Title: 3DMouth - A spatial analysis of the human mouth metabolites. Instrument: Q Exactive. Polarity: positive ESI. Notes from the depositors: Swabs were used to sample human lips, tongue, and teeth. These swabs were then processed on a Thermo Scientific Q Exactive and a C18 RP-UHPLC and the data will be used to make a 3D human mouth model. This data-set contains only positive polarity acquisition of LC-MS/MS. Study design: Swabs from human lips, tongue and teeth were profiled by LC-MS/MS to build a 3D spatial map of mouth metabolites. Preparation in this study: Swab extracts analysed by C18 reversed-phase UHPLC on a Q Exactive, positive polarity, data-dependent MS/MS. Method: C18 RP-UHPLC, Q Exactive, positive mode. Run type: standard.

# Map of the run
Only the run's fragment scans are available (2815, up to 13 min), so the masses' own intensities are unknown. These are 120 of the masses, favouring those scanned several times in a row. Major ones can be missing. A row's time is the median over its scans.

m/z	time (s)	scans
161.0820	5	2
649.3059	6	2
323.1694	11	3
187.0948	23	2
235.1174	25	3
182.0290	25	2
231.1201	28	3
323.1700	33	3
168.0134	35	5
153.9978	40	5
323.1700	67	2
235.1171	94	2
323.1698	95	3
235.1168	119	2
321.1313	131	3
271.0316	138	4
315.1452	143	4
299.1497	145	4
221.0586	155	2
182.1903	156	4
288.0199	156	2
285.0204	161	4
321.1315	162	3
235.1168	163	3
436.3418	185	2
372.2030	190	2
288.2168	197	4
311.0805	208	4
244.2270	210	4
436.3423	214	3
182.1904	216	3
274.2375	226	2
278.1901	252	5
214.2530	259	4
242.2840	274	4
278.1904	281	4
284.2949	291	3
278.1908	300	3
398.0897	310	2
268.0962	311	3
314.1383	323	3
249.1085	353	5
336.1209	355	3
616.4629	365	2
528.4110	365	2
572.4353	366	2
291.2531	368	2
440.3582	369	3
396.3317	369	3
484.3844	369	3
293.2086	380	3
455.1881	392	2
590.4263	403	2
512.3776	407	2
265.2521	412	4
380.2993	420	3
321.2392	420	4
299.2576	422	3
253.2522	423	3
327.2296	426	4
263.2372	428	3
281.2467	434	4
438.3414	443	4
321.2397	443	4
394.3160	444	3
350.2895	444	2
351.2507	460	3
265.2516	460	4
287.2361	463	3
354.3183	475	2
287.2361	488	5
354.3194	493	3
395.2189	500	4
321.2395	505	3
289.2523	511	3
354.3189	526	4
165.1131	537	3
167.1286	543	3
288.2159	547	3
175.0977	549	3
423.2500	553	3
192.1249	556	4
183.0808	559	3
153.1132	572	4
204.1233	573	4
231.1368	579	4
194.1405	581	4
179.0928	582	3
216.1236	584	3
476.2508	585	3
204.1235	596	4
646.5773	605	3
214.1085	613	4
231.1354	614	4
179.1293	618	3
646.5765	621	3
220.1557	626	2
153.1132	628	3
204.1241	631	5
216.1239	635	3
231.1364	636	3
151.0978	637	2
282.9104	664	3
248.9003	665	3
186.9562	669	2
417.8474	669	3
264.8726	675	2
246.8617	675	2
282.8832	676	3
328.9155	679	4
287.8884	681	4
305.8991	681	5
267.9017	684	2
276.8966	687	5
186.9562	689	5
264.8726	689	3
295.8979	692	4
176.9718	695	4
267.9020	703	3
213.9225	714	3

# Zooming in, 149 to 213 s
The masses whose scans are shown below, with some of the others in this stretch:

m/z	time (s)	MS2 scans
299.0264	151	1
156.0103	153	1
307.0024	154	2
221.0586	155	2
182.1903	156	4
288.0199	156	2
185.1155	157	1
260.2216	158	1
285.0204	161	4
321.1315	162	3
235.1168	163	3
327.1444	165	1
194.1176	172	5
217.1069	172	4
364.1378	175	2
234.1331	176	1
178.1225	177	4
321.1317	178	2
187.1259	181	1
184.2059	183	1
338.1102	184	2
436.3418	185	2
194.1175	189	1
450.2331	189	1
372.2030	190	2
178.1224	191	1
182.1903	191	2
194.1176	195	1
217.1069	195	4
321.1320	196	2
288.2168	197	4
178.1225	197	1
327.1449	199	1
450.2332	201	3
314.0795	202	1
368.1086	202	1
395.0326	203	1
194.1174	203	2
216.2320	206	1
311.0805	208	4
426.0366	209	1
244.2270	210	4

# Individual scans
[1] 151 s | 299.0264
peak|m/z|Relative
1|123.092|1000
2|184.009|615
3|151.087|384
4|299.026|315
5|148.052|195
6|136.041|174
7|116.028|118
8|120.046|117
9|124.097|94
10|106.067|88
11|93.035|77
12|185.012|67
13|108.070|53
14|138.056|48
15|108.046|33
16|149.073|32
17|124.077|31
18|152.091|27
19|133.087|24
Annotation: Ion C10H11N4O3S2+, likely [M+H]+ of C10H10N4O3S2; structure open. Class: Benzene and substituted derivatives.
Annotated peaks: 93.035: C6H5O+; 106.067: C7H8N+; 116.028: C3H6N3S+; 120.046: C7H6NO+; 123.092: C7H11N2+; 136.041: C7H6NO2+; 138.056: C7H8NO2+; 151.087: C8H11N2O+; 299.026: C10H11N4O3S2+ (precursor)
Ranked candidates for C10H10N4O3S2 [M+H]+: Cc1nnc(NS(=O)(=O)c2ccc(NC=O)cc2)s1 (in silico), p=0.16; CN(c1nncs1)S(=O)(=O)c1ccc(NC=O)cc1 (in silico), p=0.03; other, p=0.81

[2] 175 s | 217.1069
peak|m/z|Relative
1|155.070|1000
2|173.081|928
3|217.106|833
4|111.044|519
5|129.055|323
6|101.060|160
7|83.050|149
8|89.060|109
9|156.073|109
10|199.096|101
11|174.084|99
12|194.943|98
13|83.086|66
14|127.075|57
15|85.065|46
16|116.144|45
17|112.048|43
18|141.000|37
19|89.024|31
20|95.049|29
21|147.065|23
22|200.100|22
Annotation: The ion is C10H17O5+.
Annotated peaks: 83.050: C5H7O+; 83.086: C6H11+; 85.065: C5H9O+; 89.060: C4H9O2+; 101.060: C5H9O2+; 111.044: C6H7O2+; 127.075: C7H11O2+; 129.055: C6H9O3+; 155.070: C8H11O3+; 173.081: C8H13O4+; 199.096: C10H15O4+; 217.106: C10H17O5+ (precursor)

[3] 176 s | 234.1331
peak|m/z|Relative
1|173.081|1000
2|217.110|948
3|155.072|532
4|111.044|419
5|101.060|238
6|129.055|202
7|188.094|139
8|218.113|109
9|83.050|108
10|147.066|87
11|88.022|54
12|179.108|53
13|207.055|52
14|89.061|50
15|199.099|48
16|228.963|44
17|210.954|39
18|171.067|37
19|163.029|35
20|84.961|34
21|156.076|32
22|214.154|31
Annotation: The ion is C10H20NO5+.
Annotated peaks: 83.050: C5H7O+; 89.061: C4H9O2+; 101.060: C5H9O2+; 111.044: C6H7O2+; 129.055: C6H9O3+; 147.066: C6H11O4+; 155.072: C8H11O3+; 173.081: C8H13O4+; 188.094: C8H14NO4+; 199.099: C10H15O4+; 217.110: C10H17O5+

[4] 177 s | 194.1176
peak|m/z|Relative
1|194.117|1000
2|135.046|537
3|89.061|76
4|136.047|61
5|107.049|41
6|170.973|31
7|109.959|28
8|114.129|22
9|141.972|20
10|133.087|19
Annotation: The ion is C11H16NO2+.
Annotated peaks: 107.049: C7H7O+; 135.046: C8H7O2+; 194.117: C11H16NO2+ (precursor)

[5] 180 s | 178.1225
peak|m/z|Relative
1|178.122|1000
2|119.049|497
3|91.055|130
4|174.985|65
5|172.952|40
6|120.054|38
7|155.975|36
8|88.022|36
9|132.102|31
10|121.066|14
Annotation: The ion is C11H16NO+.
Annotated peaks: 91.055: C7H7+; 119.049: C8H7O+; 178.122: C11H16NO+ (precursor)

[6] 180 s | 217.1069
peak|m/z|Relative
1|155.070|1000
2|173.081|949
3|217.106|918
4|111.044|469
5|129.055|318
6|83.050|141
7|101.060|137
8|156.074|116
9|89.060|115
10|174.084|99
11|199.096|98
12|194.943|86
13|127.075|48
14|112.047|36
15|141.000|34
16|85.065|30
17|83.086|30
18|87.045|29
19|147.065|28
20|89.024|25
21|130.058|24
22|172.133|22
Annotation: The ion is C10H17O5+.
Annotated peaks: 83.050: C5H7O+; 89.060: C4H9O2+; 101.060: C5H9O2+; 111.044: C6H7O2+; 127.075: C7H11O2+; 129.055: C6H9O3+; 155.070: C8H11O3+; 173.081: C8H13O4+; 199.096: C10H15O4+; 217.106: C10H17O5+ (precursor)

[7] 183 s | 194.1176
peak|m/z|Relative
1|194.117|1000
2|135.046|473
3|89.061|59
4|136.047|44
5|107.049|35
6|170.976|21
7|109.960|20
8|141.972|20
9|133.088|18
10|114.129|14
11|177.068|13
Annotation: The ion is C11H16NO2+.
Annotated peaks: 107.049: C7H7O+; 135.046: C8H7O2+; 194.117: C11H16NO2+ (precursor)

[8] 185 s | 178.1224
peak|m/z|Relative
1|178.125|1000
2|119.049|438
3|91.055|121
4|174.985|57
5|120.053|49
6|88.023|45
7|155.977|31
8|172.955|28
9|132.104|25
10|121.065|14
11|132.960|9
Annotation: The ion is C11H16NO+.
Annotated peaks: 91.055: C7H7+; 119.049: C8H7O+; 178.125: C11H16NO+ (precursor)

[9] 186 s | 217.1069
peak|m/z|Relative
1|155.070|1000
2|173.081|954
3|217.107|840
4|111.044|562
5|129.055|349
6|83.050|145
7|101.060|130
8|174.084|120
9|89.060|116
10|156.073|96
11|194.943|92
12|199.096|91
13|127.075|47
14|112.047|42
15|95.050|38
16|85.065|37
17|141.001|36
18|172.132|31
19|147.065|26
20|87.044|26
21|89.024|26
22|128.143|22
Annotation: The ion is C10H17O5+.
Annotated peaks: 83.050: C5H7O+; 89.060: C4H9O2+; 101.060: C5H9O2+; 111.044: C6H7O2+; 127.075: C7H11O2+; 129.055: C6H9O3+; 155.070: C8H11O3+; 173.081: C8H13O4+; 199.096: C10H15O4+; 217.107: C10H17O5+ (precursor)

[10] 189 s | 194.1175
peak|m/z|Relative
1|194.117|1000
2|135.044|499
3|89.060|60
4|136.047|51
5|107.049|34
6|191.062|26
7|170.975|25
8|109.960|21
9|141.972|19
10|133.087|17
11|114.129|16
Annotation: The ion is C11H16NO2+.
Annotated peaks: 107.049: C7H7O+; 135.044: C8H7O2+; 194.117: C11H16NO2+ (precursor)

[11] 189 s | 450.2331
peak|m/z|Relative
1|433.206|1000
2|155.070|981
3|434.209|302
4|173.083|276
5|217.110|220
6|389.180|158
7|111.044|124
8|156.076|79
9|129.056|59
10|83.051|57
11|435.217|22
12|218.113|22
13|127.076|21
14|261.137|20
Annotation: The ion is C20H36NO10+. Class: Carboxylic acids and derivatives.
Annotated peaks: 83.051: C5H7O+; 111.044: C6H7O2+; 129.056: C6H9O3+; 155.070: C8H11O3+; 173.083: C8H13O4+; 389.180: C18H29O9+; 433.206: C20H33O10+

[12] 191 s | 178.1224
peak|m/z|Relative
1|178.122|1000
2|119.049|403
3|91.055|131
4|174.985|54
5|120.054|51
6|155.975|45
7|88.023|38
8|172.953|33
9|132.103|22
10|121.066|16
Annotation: The ion is C11H16NO+.
Annotated peaks: 91.055: C7H7+; 119.049: C8H7O+; 121.066: C8H9O+; 178.122: C11H16NO+ (precursor)

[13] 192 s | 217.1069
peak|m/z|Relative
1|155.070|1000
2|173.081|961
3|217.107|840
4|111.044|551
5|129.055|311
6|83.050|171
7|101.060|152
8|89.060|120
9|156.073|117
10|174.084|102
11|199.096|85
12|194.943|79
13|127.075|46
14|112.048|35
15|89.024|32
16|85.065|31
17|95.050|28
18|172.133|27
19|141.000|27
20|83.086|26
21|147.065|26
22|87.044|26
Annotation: The ion is C10H17O5+.
Annotated peaks: 83.050: C5H7O+; 89.060: C4H9O2+; 101.060: C5H9O2+; 111.044: C6H7O2+; 127.075: C7H11O2+; 129.055: C6H9O3+; 155.070: C8H11O3+; 173.081: C8H13O4+; 199.096: C10H15O4+; 217.107: C10H17O5+ (precursor)

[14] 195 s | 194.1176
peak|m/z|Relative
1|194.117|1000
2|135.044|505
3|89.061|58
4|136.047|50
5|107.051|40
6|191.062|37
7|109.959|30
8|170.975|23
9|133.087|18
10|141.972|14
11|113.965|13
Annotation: The ion is C11H16NO2+.
Annotated peaks: 107.051: C7H7O+; 135.044: C8H7O2+; 194.117: C11H16NO2+ (precursor)

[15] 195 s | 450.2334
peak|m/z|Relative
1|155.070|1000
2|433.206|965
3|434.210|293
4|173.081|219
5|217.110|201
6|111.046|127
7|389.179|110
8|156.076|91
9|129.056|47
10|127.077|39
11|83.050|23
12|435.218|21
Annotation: The ion is C20H36NO10+. Class: Carboxylic acids and derivatives.
Annotated peaks: 111.046: C6H7O2+; 129.056: C6H9O3+; 155.070: C8H11O3+; 173.081: C8H13O4+; 389.179: C18H29O9+; 433.206: C20H33O10+

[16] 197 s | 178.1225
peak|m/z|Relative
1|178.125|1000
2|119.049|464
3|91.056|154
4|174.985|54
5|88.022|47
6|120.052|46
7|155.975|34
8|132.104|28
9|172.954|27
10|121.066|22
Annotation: The ion is C11H16NO+.
Annotated peaks: 91.056: C7H7+; 119.049: C8H7O+; 121.066: C8H9O+; 178.125: C11H16NO+ (precursor)

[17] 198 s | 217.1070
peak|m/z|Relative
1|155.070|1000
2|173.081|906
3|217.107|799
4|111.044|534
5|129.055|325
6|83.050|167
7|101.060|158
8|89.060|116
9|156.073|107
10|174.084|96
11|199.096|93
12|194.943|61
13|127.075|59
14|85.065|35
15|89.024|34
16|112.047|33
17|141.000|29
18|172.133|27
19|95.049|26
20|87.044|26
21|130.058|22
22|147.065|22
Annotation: The ion is C10H17O5+.
Annotated peaks: 83.050: C5H7O+; 89.060: C4H9O2+; 101.060: C5H9O2+; 111.044: C6H7O2+; 127.075: C7H11O2+; 129.055: C6H9O3+; 155.070: C8H11O3+; 173.081: C8H13O4+; 199.096: C10H15O4+; 217.107: C10H17O5+ (precursor)

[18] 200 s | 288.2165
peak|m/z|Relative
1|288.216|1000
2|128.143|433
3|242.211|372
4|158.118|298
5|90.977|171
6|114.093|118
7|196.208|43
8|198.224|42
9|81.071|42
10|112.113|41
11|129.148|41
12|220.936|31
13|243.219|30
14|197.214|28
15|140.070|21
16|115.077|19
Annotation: The ion is C15H30NO4+. Class: Carboxylic acids and derivatives.
Annotated peaks: 81.071: C6H9+; 112.113: C7H14N+; 114.093: C6H12NO+; 115.077: C6H11O2+; 128.143: C8H18N+; 140.070: C7H10NO2+; 158.118: C8H16NO2+; 196.208: C13H26N+; 198.224: C13H28N+; 242.211: C14H28NO2+; 288.216: C15H30NO4+ (precursor)

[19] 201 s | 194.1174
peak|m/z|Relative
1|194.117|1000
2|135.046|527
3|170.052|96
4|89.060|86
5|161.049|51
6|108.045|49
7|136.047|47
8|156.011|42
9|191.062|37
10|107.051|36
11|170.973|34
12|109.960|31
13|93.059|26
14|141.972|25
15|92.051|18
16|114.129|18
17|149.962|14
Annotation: The ion is C11H16NO2+.
Annotated peaks: 107.051: C7H7O+; 108.045: C6H6NO+; 135.046: C8H7O2+; 194.117: C11H16NO2+ (precursor)

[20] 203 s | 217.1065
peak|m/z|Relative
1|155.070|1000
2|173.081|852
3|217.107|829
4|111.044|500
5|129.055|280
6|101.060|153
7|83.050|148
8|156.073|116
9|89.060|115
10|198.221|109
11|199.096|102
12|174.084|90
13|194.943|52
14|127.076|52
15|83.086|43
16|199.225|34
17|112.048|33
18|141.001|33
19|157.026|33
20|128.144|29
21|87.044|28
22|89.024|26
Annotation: The ion is C10H17O5+.
Annotated peaks: 83.050: C5H7O+; 83.086: C6H11+; 89.060: C4H9O2+; 101.060: C5H9O2+; 111.044: C6H7O2+; 127.076: C7H11O2+; 129.055: C6H9O3+; 155.070: C8H11O3+; 173.081: C8H13O4+; 199.096: C10H15O4+; 217.107: C10H17O5+ (precursor)

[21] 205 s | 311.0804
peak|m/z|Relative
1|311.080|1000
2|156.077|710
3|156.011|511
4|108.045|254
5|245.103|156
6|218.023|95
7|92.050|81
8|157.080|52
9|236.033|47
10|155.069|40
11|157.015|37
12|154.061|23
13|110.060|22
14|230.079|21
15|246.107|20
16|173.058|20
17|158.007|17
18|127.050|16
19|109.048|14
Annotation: [M+H]+ of Sulfadimethoxine (C12H14N4O4S); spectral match. COc1cc(NS(=O)(=O)c2ccc(N)cc2)nc(OC)n1 Alternative with the same formula: Sulfadoxine (COc1ncnc(NS(=O)(=O)c2ccc(N)cc2)c1OC).
Annotated peaks: 92.050: C6H6N+; 108.045: C6H6NO+; 110.060: C6H8NO+; 127.050: C5H7N2O2+; 154.061: C6H8N3O2+; 156.011: C6H6NO2S+; 156.077: C6H10N3O2+; 173.058: C6H9N2O4+; 245.103: C12H13N4O2+; 311.080: C12H15N4O4S+ (precursor)

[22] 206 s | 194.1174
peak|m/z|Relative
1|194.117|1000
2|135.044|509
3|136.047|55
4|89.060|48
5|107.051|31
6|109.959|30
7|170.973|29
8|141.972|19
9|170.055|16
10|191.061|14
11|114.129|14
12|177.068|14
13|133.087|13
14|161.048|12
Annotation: The ion is C11H16NO2+.
Annotated peaks: 107.051: C7H7O+; 135.044: C8H7O2+; 194.117: C11H16NO2+ (precursor)

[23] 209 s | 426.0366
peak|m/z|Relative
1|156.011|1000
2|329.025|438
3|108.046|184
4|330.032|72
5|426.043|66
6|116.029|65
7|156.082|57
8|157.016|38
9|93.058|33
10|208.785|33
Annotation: Ion C15H16N5O4S3+, likely [M+H]+ of C15H15N5O4S3; structure open. Class: Benzene and substituted derivatives.
Annotated peaks: 108.046: C6H6NO+; 116.029: C3H6N3S+; 156.011: C6H6NO2S+; 156.082: C11H10N+; 426.043: C15H16N5O4S3+ (precursor)
Ranked candidates for C15H15N5O4S3 [M+H]+: Cc1nnc(NS(=O)(=O)c2ccc(NS(=O)(=O)c3ccc(N)cc3)cc2)s1 (in silico), p=0.22; other, p=0.78

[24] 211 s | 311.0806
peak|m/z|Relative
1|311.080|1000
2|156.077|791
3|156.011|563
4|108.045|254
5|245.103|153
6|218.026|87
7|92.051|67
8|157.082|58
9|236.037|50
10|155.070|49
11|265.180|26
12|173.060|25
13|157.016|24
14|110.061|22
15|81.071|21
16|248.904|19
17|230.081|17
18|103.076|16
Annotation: [M+H]+, C12H14N4O4S, O(C)c1nc(NS(=O)(=O)c2ccc(N)cc2)cc(OC)n1, Sulfadimethoxine [level 2] The isomer Sulfadoxine (COc1ncnc(NS(=O)(=O)c2ccc(N)cc2)c1OC) fits about as well.
Annotated peaks: 92.051: C6H6N+; 108.045: C6H6NO+; 110.061: C6H8NO+; 155.070: C8H11O3+; 156.011: C6H6NO2S+; 156.077: C6H10N3O2+; 245.103: C12H13N4O2+; 311.080: C12H15N4O4S+ (precursor)

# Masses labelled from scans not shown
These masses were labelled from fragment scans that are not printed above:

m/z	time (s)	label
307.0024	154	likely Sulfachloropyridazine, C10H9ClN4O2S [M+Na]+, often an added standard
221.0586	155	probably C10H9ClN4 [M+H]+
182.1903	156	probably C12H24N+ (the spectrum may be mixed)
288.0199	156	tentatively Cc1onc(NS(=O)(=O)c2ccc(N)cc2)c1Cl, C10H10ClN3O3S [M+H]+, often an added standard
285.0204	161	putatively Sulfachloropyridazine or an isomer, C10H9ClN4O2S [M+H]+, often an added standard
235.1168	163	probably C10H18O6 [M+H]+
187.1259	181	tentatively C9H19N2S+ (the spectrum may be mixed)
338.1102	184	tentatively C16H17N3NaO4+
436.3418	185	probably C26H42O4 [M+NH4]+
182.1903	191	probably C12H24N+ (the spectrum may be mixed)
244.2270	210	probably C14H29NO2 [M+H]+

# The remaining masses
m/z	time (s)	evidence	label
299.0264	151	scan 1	probably C10H10N4O3S2 [M+H]+
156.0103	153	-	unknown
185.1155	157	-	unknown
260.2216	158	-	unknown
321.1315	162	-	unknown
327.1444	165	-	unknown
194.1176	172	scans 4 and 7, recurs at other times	C11H16NO2+ (perhaps background, or a peak's tail)
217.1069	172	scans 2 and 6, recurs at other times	C10H17O5+ (perhaps background, or a peak's tail)
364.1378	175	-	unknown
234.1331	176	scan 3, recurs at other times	C10H20NO5+ (perhaps background, or a peak's tail)
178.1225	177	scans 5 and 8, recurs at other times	C11H16NO+ (perhaps background, or a peak's tail)
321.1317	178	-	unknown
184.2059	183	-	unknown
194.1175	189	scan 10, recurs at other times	C11H16NO2+ (perhaps background, or a peak's tail)
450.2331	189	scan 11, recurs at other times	C20H36NO10+ (perhaps background, or a peak's tail)
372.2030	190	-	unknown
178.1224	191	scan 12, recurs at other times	C11H16NO+ (perhaps background, or a peak's tail)
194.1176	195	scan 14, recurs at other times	C11H16NO2+ (perhaps background, or a peak's tail)
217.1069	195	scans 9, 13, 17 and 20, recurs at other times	C10H17O5+ (perhaps background, or a peak's tail)
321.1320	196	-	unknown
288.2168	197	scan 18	C15H30NO4+
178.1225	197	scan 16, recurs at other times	C11H16NO+ (perhaps background, or a peak's tail)
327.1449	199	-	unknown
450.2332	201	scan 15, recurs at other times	C20H36NO10+ (perhaps background, or a peak's tail)
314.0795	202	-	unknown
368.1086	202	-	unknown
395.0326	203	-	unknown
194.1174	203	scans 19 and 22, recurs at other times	C11H16NO2+ (perhaps background, or a peak's tail)
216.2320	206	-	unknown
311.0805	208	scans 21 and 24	putatively Sulfadimethoxine or an isomer, C12H14N4O4S [M+H]+, often an added standard
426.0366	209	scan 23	probably C15H15N5O4S3 [M+H]+